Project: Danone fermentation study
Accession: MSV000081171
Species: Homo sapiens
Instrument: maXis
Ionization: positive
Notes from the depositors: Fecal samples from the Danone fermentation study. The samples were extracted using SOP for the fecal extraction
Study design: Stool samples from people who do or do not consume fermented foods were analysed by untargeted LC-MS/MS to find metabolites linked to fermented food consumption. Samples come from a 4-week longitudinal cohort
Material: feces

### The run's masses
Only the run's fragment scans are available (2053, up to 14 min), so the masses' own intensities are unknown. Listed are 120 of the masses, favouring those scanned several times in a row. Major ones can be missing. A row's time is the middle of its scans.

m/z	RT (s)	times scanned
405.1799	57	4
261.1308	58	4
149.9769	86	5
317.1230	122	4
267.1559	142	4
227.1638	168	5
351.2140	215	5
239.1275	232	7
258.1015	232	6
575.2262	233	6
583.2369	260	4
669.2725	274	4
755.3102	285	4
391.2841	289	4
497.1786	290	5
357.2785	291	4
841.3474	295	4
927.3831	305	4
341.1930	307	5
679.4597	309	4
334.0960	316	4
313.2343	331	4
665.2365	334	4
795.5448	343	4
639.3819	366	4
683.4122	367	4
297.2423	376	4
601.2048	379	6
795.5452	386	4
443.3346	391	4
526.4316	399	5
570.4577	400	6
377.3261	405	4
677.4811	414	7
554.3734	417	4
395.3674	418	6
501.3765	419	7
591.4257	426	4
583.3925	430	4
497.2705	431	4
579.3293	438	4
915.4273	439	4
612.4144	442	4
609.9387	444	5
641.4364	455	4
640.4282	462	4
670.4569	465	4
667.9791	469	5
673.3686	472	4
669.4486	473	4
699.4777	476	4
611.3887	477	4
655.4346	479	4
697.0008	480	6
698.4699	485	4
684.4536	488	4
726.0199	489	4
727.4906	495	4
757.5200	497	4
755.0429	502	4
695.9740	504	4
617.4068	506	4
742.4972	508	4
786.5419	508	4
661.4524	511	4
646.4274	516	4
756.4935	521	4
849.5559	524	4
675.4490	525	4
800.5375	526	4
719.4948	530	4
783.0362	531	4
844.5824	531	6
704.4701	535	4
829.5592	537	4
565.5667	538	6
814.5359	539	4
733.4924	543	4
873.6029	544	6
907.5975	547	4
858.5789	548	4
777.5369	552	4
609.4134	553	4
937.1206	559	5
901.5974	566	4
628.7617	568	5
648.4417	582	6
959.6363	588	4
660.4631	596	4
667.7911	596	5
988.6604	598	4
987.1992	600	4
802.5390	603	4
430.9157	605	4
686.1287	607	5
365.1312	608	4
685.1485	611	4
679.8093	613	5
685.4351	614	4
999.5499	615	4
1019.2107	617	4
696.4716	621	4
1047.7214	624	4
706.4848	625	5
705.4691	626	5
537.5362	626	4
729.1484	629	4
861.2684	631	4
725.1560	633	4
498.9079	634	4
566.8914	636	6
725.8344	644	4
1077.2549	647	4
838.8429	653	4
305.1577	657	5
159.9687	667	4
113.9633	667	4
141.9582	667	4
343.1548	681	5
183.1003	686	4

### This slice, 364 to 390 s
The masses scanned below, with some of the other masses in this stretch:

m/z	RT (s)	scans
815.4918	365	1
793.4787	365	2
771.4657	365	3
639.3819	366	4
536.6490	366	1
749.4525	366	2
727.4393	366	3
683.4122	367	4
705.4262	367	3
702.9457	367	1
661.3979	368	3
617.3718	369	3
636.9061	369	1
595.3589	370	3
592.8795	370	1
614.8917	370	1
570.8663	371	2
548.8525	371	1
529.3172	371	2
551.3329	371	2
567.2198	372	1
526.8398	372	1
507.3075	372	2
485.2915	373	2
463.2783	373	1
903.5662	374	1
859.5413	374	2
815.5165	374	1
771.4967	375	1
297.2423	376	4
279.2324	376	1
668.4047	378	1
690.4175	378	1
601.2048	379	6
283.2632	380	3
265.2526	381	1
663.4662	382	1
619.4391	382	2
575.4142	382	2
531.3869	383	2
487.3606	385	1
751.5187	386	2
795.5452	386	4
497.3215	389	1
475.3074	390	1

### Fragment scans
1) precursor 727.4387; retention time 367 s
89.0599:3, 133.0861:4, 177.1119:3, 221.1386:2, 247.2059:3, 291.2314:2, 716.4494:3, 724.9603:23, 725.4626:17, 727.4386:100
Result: Small ions: 133.0861 C6H13O3+, 89.0599 C4H9O2+. Commonly read as 133.0861 (polyethylene glycol unit), though other structures fit.

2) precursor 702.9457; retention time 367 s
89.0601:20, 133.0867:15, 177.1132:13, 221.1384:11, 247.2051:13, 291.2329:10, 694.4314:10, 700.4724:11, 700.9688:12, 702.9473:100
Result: Small ions: 133.0867 C6H13O3+, 89.0601 C4H9O2+. Commonly read as 133.0867 (polyethylene glycol unit), 89.0601 (polyethylene glycol unit), though other structures fit.

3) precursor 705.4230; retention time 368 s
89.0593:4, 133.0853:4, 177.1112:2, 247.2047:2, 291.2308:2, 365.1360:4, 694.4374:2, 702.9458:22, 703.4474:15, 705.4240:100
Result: Small ions: 89.0593 C4H9O2+. Commonly read as 89.0593 (polyethylene glycol unit), though other structures fit.

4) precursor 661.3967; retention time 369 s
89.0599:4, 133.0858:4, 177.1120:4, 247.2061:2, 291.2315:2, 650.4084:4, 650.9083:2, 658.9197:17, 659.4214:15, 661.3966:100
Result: Ion formula probably C30H61O15+.

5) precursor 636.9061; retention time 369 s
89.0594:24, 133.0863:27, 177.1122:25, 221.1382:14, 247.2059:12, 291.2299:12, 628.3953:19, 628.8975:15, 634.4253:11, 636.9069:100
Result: Small ions: 133.0863 C6H13O3+, 89.0594 C4H9O2+. Commonly read as 133.0863 (polyethylene glycol unit), 89.0594 (polyethylene glycol unit), though other structures fit.

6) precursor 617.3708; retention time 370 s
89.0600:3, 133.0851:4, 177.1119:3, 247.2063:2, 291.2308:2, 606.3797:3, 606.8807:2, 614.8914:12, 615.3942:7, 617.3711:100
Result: Small ions: 89.0600 C4H9O2+. Commonly read as 89.0600 (polyethylene glycol unit), though other structures fit.

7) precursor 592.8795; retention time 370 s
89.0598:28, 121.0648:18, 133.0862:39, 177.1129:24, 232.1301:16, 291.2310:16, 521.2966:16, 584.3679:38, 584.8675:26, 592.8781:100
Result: Small ions: 133.0862 C6H13O3+, 121.0648 C8H9O+, 89.0598 C4H9O2+. Commonly read as 133.0862 (polyethylene glycol unit), 89.0598 (polyethylene glycol unit), though other structures fit.

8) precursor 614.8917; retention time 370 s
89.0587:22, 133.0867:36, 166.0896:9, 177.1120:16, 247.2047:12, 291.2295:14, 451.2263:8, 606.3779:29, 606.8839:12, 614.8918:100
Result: Small ions: 133.0867 C6H13O3+, 89.0587 C4H9O2+. Commonly read as 133.0867 (polyethylene glycol unit), 89.0587 (polyethylene glycol unit), though other structures fit.

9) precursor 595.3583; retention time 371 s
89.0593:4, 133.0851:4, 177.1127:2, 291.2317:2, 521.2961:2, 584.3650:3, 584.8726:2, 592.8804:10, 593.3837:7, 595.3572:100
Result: Small ions: 89.0593 C4H9O2+. Commonly read as 89.0593 (polyethylene glycol unit), though other structures fit.

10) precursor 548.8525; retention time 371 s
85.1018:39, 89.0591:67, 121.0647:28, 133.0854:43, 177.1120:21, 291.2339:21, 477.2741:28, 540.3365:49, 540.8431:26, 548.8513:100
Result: Small ions: 121.0647 C8H9O+, 89.0591 C4H9O2+, 85.1018 C6H13+. Commonly read as 89.0591 (polyethylene glycol unit), though other structures fit.

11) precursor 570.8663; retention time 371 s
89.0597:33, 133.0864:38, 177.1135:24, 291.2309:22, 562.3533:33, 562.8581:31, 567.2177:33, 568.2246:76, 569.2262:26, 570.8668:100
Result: Small ions: 133.0864 C6H13O3+, 89.0597 C4H9O2+. Commonly read as 133.0864 (polyethylene glycol unit), 89.0597 (polyethylene glycol unit), though other structures fit.

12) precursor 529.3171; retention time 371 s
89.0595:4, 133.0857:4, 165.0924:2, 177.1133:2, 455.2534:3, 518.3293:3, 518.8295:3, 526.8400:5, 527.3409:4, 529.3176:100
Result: Ion formula probably C31H45O7+. This scan alone may not settle the call.

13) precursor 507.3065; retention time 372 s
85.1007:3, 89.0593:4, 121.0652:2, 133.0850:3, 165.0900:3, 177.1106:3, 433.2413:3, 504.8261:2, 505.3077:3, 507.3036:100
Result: Small ions: 121.0652 C8H9O+, 89.0593 C4H9O2+, 85.1007 C6H13+. Commonly read as 89.0593 (polyethylene glycol unit), though other structures fit.

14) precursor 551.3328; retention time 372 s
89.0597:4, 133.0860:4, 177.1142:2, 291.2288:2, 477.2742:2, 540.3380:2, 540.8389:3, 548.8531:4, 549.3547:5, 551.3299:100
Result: Small ions: 133.0860 C6H13O3+, 89.0597 C4H9O2+. Commonly read as 133.0860 (polyethylene glycol unit), 89.0597 (polyethylene glycol unit), though other structures fit.

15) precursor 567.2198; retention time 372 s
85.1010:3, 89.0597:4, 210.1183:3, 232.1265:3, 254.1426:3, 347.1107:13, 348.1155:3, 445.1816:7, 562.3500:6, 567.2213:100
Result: Tentatively 10-Deacetylbaccatin III, CC(=O)OC12COC1CC(O)C1(C)C(=O)C(O)C3=C(C)C(O)CC(O)(C(OC(=O)c4ccccc4)C21)C3(C)C or a related isomer (C29H36O10, [M+Na]+).

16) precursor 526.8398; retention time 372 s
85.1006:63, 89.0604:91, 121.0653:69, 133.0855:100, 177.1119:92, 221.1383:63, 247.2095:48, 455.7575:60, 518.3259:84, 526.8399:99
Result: Small ions: 121.0653 C8H9O+, 89.0604 C4H9O2+, 85.1006 C6H13+. Commonly read as 89.0604 (polyethylene glycol unit), though other structures fit.

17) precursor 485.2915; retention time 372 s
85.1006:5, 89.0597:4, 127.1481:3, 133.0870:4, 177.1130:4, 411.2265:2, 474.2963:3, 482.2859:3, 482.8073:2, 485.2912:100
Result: Small ions: 127.1481 C9H19+, 89.0597 C4H9O2+, 85.1006 C6H13+. Commonly read as 89.0597 (polyethylene glycol unit), though other structures fit.

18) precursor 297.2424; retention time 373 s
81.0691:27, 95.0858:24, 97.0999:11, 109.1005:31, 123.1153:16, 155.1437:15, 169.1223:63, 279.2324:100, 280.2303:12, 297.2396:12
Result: Composition C18H33O3+; not identified further.
Peak formulas, by exact mass:
  81.0691 = C6H9+
  95.0858 = C7H11+
  109.1005 = C8H13+
  155.1437 = C10H19O+
  169.1223 = C10H17O2+
  279.2324 = C18H31O2+ (loss of H2O)
  297.2396 = C18H33O3+ (precursor)

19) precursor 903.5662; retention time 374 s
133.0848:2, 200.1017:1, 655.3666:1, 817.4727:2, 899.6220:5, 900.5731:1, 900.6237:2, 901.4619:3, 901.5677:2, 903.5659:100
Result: Ion formula probably C45H84NaO16+. This ion alone may not settle the call.

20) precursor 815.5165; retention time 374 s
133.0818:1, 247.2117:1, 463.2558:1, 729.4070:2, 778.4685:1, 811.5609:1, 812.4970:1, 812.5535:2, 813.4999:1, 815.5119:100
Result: Ion formula probably C41H76NaO14+. This ion alone may not settle the call.

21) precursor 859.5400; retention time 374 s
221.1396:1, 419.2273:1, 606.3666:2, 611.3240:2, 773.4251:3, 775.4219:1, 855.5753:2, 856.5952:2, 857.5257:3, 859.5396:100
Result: Ion formula probably C43H80NaO15+. This scan alone may not settle the call.

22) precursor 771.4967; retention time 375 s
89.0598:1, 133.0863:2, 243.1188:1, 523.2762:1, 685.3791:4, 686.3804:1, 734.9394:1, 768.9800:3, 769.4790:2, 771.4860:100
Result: Small ions: 133.0863 C6H13O3+, 89.0598 C4H9O2+. Commonly read as 133.0863 (polyethylene glycol unit), 89.0598 (polyethylene glycol unit), though other structures fit.

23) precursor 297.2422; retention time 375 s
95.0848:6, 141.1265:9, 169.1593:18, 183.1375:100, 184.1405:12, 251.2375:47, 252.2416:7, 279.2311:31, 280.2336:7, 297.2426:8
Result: Composition C18H33O3+; not identified further.
Peak formulas, by exact mass:
  95.0848 = C7H11+
  141.1265 = C9H17O+
  169.1593 = C11H21O+
  183.1375 = C11H19O2+
  251.2375 = C17H31O+ (loss of CH2O2)
  279.2311 = C18H31O2+ (loss of H2O)
  297.2426 = C18H33O3+ (precursor)

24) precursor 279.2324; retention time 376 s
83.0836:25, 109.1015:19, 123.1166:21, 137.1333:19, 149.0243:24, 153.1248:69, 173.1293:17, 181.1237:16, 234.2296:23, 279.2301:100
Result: Composition C18H31O2+; not identified further.

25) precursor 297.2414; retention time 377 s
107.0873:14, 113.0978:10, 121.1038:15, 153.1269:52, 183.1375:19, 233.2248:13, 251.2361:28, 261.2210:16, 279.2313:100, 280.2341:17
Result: Ion C18H33O3+, likely [M+H]+ of C18H32O3; structure open.
Peak formulas, by exact mass:
  153.1269 = C10H17O+
  183.1375 = C11H19O2+
  233.2248 = C17H29+ (loss of CH2O2 + H2O)
  251.2361 = C17H31O+ (loss of CH2O2)
  261.2210 = C18H29O+ (loss of 2 H2O)
  279.2313 = C18H31O2+ (loss of H2O)

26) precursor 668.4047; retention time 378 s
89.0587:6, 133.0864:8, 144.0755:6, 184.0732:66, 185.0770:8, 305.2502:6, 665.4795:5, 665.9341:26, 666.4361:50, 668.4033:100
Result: Small ions: 133.0864 C6H13O3+, 89.0587 C4H9O2+.

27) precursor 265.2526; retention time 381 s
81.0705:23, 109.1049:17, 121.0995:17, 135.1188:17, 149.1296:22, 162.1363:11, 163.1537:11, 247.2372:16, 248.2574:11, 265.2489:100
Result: Small ions: 81.0705 C6H9+.

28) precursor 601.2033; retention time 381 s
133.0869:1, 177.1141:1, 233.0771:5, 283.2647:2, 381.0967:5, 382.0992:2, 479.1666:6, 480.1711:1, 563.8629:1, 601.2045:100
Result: Ion formula probably C32H34NaO10+. This scan alone may not settle the call.
Peak formulas, by exact mass:
  233.0771 = C11H14NaO4+
  381.0967 = C21H17O7+
  601.2045 = C32H34NaO10+ (precursor)

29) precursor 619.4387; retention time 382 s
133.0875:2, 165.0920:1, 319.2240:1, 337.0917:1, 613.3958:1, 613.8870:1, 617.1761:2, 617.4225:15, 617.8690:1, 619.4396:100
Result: Ion formula probably C31H64NaO10+. This ion alone may not settle the call.

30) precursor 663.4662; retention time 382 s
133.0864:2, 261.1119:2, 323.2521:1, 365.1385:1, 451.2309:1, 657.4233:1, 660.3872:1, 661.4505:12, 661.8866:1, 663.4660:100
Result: Ion formula probably C33H68NaO11+. This ion alone may not settle the call.

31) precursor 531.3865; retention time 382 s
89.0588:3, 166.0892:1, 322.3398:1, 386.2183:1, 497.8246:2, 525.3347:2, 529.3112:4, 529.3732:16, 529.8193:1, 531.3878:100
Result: Ion formula probably C27H56NaO8+. This ion alone may not settle the call.

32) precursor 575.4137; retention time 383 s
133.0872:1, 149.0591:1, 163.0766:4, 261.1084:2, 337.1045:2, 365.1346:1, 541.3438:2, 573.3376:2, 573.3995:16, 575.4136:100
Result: Ion formula probably C29H60NaO9+. This ion alone may not settle the call.

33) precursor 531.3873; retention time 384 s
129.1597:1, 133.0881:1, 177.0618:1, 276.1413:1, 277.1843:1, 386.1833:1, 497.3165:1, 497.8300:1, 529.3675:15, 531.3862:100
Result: Ion formula probably C27H56NaO8+. This ion alone may not settle the call.

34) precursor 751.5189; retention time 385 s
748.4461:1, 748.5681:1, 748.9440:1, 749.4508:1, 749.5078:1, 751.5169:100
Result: Ion formula probably C37H76NaO13+. This ion alone may not settle the call.

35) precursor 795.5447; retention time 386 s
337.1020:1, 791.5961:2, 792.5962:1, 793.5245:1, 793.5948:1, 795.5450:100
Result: Ion formula probably C39H80NaO14+. This ion alone may not settle the call.

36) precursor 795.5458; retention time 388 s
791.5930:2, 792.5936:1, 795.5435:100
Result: Ion formula probably C39H80NaO14+. This ion alone may not settle the call.

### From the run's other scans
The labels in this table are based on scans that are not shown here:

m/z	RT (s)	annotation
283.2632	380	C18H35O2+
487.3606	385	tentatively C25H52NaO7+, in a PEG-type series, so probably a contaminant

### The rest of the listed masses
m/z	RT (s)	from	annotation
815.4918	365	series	probably an ethoxylated polymer, in a series with steps of C2H4O
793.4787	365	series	probably an ethoxylated polymer, in a series with steps of C2H4O
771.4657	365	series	probably an ethoxylated polymer, in a series with steps of C2H4O
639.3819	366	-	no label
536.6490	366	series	probably an ethoxylated polymer, in a series with steps of C2H4O
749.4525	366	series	probably an ethoxylated polymer, in a series with steps of C2H4O
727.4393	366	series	probably an ethoxylated polymer, in a series with steps of C2H4O
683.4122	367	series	probably an ethoxylated polymer, in a series with steps of C2H4O
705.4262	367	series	probably an ethoxylated polymer, in a series with steps of C2H4O
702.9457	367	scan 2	no label
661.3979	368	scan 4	tentatively C30H61O15+, in a PEG-type series, so probably a contaminant
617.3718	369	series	probably an ethoxylated polymer, in a series with steps of C2H4O
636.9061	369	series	probably an ethoxylated polymer, in a series with steps of C2H4O
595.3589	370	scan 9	no label
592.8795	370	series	probably an ethoxylated polymer, in a series with steps of C2H4O
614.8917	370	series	probably an ethoxylated polymer, in a series with steps of C2H4O
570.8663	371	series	probably an ethoxylated polymer, in a series with steps of C2H4O
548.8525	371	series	probably an ethoxylated polymer, in a series with steps of C2H4O
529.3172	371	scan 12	tentatively C31H45O7+
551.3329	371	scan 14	no label
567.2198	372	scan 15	tentatively 10-Deacetylbaccatin III or an isomer, C29H36O10 [M+Na]+
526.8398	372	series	probably an ethoxylated polymer, in a series with steps of C2H4O
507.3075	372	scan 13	no label
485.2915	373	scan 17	no label
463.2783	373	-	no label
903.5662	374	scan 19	tentatively C45H84NaO16+
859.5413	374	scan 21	tentatively C43H80NaO15+
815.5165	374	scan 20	tentatively C41H76NaO14+
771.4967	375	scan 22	no label
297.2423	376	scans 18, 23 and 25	probably C18H32O3 [M+H]+
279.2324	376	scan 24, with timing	probably [M+H-H2O]+ of the molecule that gives 297.2423 (C18H32O3)
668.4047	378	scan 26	no label
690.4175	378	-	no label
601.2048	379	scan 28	tentatively C32H34NaO10+
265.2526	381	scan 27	no label
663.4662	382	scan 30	tentatively C33H68NaO11+, in a PEG-type series, so probably a contaminant
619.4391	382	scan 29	tentatively C31H64NaO10+, in a PEG-type series, so probably a contaminant
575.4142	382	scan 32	tentatively C29H60NaO9+, in a PEG-type series, so probably a contaminant
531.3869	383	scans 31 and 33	tentatively C27H56NaO8+, in a PEG-type series, so probably a contaminant
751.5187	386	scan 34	tentatively C37H76NaO13+
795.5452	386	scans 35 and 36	tentatively C39H80NaO14+
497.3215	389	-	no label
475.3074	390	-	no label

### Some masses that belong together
- At 376 s, 2 masses probably come from one molecule, C18H32O3: 297.2423 [M+H]+ and 279.2324 [M+H-H2O]+.